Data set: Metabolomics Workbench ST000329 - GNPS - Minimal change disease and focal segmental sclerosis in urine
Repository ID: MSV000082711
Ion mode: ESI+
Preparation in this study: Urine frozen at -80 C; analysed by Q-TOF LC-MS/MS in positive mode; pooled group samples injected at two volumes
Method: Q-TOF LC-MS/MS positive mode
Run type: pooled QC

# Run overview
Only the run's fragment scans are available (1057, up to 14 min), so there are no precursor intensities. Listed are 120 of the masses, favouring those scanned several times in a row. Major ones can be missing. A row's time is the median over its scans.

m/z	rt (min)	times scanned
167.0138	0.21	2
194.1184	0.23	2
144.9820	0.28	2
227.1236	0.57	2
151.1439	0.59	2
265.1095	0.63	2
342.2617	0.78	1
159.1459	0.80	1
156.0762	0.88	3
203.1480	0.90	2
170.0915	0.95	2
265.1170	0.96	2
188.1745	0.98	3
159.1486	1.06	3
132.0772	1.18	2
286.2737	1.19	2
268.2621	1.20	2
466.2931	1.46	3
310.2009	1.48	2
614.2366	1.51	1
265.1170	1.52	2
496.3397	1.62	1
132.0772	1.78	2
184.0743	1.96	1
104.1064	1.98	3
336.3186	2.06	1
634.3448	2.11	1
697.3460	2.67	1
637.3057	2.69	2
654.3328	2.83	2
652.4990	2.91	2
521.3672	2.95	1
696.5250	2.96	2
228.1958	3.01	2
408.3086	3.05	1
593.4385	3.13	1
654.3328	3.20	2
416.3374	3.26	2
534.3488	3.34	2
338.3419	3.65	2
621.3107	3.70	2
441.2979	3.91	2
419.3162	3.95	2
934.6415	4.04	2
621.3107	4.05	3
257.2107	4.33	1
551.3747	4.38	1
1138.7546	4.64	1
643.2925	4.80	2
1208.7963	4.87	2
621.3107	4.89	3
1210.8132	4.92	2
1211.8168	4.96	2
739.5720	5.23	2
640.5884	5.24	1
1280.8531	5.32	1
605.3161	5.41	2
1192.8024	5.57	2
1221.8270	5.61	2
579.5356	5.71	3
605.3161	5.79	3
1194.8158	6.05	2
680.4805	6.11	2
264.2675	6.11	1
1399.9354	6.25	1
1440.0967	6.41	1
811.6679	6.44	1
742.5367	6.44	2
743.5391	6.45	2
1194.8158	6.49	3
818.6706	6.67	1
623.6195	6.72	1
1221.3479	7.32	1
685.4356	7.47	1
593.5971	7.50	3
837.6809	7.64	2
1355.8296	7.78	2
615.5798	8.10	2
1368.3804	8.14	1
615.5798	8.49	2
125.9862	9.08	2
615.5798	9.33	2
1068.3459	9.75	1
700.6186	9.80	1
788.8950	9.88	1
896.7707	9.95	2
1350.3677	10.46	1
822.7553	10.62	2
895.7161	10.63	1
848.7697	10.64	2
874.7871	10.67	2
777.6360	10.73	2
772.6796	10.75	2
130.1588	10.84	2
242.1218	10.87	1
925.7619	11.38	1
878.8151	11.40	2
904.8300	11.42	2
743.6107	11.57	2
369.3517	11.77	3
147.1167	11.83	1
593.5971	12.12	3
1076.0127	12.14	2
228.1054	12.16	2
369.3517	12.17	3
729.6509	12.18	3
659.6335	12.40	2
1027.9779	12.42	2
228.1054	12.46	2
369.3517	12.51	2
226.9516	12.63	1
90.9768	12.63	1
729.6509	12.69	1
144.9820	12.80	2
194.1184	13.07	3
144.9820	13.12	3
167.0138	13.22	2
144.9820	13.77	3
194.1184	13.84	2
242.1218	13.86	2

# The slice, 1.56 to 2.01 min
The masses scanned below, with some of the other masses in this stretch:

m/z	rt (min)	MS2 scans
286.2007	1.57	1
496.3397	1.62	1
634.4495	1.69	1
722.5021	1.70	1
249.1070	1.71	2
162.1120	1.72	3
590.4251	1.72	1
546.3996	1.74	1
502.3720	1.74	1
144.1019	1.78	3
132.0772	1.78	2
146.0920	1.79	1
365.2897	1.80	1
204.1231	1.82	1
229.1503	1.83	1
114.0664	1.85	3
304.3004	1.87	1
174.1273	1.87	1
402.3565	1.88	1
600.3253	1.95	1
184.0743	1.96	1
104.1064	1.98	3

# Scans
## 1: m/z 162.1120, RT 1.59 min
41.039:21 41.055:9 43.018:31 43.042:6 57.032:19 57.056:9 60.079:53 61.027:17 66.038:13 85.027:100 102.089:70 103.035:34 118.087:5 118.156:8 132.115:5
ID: The ion is C7H16NO3+. Likely class: Organonitrogen compounds.
Assigned peaks:
- 85.027: C4H5O2+
- 61.027: C2H5O2+
- 60.079: C3H10N+
- 43.018: C2H3O+
- 41.039: C3H5+

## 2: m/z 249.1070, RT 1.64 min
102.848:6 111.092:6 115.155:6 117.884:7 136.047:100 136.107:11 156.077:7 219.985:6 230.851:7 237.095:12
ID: [2M+Na]+ of C4H7N3O; best candidate, uncertain: Creatinine, CN1CC(=O)NC1=N. This ion alone may not settle the call.
Assigned peaks:
- 156.077: C6H10N3O2+
- 136.047: C4H7N3NaO+
- 111.092: C6H11N2+

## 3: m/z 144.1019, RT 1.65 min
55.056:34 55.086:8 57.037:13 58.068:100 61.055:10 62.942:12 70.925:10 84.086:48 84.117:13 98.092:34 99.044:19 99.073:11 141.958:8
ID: The ion is C7H14NO2+. Some main peaks are unassigned, so the spectrum may be mixed.

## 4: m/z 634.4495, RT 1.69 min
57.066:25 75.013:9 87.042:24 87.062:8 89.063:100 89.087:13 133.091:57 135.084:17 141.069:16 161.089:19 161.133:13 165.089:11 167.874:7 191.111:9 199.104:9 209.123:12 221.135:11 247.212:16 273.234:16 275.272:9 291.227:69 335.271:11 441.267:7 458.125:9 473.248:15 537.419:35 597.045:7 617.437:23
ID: The ion is C33H64NO10+. A better scan would help confirm this. Some main peaks are unassigned, so the spectrum may be mixed.

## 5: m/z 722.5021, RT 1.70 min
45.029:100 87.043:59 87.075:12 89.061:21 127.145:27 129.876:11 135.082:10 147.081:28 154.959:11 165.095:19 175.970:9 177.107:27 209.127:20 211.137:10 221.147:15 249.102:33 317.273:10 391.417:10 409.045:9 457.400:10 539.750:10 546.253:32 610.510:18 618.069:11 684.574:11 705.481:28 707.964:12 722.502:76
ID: Ion formula probably C37H72NO12+. A better scan would help confirm this. Some main peaks are unassigned, so the spectrum may be mixed.

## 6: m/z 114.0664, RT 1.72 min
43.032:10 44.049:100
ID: [M+H]+ of C4H7N3O; best candidate, uncertain: Creatinine, CN1CC(=O)NC1=N.
Possible structures for C4H7N3O [M+H]+ (probability):
- Creatinine, CN1CC(=O)NC1=N 62%
- something else 38%
Assigned peaks:
- 44.049: C2H6N+

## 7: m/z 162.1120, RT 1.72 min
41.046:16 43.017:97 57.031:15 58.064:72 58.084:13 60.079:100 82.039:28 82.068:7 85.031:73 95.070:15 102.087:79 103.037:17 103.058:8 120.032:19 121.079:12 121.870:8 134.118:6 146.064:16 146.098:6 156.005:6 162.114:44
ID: The ion is C7H16NO3+. A better scan would help confirm this. Some main peaks are unassigned, so the spectrum may be mixed.

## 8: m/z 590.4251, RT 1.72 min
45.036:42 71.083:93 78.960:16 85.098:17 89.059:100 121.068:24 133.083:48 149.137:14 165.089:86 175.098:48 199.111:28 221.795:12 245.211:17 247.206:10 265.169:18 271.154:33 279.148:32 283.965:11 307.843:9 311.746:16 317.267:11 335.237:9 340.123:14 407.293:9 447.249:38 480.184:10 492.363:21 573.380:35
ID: Ion formula probably C31H60NO9+.

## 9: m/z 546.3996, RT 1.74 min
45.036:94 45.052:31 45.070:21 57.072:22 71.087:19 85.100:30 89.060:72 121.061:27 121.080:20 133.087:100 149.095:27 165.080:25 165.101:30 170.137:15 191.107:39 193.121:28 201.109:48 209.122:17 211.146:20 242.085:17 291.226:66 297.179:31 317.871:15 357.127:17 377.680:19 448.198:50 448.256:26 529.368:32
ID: The ion is C29H56NO8+. Some main peaks are unassigned, so the spectrum may be mixed.

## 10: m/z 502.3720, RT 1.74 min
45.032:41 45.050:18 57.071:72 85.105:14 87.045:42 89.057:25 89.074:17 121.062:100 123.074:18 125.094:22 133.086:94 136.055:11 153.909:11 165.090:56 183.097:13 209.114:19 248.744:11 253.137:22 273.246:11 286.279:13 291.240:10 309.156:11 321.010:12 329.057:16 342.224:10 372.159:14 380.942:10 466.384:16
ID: Ion formula probably C27H52NO7+. Some main peaks are unassigned, so the spectrum may be mixed.

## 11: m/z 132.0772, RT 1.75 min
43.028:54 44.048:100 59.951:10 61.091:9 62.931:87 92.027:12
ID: Ion formula probably C4H10N3O2+. This ion alone may not settle the call.
Assigned peaks:
- 44.048: C2H6N+

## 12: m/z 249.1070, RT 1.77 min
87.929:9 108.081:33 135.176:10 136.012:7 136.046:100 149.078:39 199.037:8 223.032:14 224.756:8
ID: [2M+Na]+ of C4H7N3O; best candidate, uncertain: Creatinine, CN1CC(=O)NC1=N. This ion alone may not settle the call.
Assigned peaks:
- 136.012: C3H3N3NaO2+

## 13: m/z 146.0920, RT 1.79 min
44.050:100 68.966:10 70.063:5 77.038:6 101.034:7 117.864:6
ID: C5H12N3O2+; most likely C5H11N3O2 as [M+H]+. No structure assigned.
Assigned peaks:
- 101.034: C3H5N2O2+
- 44.050: C2H6N+

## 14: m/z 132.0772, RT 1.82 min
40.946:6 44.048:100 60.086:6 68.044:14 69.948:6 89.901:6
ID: Ion formula probably C4H10N3O2+. This ion alone may not settle the call. Some main peaks are unassigned, so the spectrum may be mixed.

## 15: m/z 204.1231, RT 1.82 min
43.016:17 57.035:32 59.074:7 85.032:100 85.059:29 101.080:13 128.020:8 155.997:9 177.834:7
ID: The ion is C9H18NO4+. Some main peaks are unassigned, so the spectrum may be mixed.

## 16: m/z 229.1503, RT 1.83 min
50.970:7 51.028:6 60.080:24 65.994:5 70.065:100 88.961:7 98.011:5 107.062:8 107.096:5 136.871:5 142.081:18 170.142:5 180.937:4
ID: Low-mass fragments fit 70.065 C4H8N+, 60.080 C3H10N+. Commonly read as 70.065 (proline immonium), though other structures fit.

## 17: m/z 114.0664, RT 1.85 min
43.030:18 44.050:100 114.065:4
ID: [M+H]+ of C4H7N3O; best candidate, uncertain: Creatinine, CN1CC(=O)NC1=N.
Possible structures for C4H7N3O [M+H]+ (probability):
- Creatinine, CN1CC(=O)NC1=N 65%
- something else 35%
Assigned peaks:
- 114.065: precursor
- 44.050: C2H6N+

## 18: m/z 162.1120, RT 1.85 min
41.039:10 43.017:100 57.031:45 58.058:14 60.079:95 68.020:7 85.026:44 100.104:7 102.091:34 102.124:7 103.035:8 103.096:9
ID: The ion is C7H16NO3+. A better scan would help confirm this. Some main peaks are unassigned, so the spectrum may be mixed.

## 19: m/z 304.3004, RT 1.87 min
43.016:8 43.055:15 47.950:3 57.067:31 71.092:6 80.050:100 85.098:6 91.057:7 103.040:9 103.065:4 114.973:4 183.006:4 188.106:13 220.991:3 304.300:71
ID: The ion is C21H38N+. A better scan would help confirm this.
Assigned peaks:
- 304.300: precursor
- 80.050: C5H6N+
- 43.055: C3H7+

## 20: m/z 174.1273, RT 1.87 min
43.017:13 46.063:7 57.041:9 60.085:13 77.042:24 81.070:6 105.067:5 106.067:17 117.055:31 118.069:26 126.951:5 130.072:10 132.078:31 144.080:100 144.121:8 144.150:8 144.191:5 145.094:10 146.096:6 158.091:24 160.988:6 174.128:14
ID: C12H16N+; most likely C12H15N as [M+H]+. No structure assigned. Some main peaks are unassigned, so the spectrum may be mixed.

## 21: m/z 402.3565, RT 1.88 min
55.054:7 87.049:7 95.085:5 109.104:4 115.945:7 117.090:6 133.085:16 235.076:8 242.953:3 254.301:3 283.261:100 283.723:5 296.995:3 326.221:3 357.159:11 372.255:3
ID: Ion formula probably C23H48NO4+.
Assigned peaks:
- 283.261: C18H35O2+
- 117.090: C6H13O2+
- 95.085: C7H11+
- 55.054: C4H7+

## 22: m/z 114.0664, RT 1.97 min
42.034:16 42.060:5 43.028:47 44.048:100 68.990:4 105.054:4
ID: Tentatively Creatinine, CN1CC(=O)NC1=N or a related isomer (C4H7N3O, [M+H]+).
Possible structures for C4H7N3O [M+H]+ (probability):
- Creatinine, CN1CC(=O)NC1=N 35%
- something else 65%
Assigned peaks:
- 44.048: C2H6N+
- 42.034: C2H4N+

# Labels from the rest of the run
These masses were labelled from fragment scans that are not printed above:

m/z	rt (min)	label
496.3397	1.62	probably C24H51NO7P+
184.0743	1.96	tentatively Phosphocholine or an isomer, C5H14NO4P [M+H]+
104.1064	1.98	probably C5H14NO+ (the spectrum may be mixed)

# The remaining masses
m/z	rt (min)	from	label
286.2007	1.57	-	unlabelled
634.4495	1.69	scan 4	probably C33H64NO10+ (the spectrum may be mixed)
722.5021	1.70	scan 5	tentatively C37H72NO12+ (the spectrum may be mixed)
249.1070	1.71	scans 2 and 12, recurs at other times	tentatively Creatinine, C4H7N3O [2M+Na]+ (perhaps background, or a peak's tail)
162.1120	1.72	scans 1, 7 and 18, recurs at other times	C7H16NO3+ (perhaps background, or a peak's tail)
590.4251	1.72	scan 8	tentatively C31H60NO9+
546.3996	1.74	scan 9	probably C29H56NO8+ (the spectrum may be mixed)
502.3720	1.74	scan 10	tentatively C27H52NO7+ (the spectrum may be mixed)
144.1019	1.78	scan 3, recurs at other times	probably C7H14NO2+ (the spectrum may be mixed) (perhaps background, or a peak's tail)
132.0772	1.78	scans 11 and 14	tentatively C4H10N3O2+
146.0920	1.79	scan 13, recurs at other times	probably C5H11N3O2 [M+H]+ (perhaps background, or a peak's tail)
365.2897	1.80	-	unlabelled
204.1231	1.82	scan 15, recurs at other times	probably C9H18NO4+ (the spectrum may be mixed) (perhaps background, or a peak's tail)
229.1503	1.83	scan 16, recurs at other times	unlabelled (perhaps background, or a peak's tail)
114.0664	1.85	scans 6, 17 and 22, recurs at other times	tentatively Creatinine, C4H7N3O [M+H]+ (perhaps background, or a peak's tail)
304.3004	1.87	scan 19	probably C21H38N+
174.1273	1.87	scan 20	probably C12H15N [M+H]+ (the spectrum may be mixed)
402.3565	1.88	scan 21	tentatively C23H48NO4+
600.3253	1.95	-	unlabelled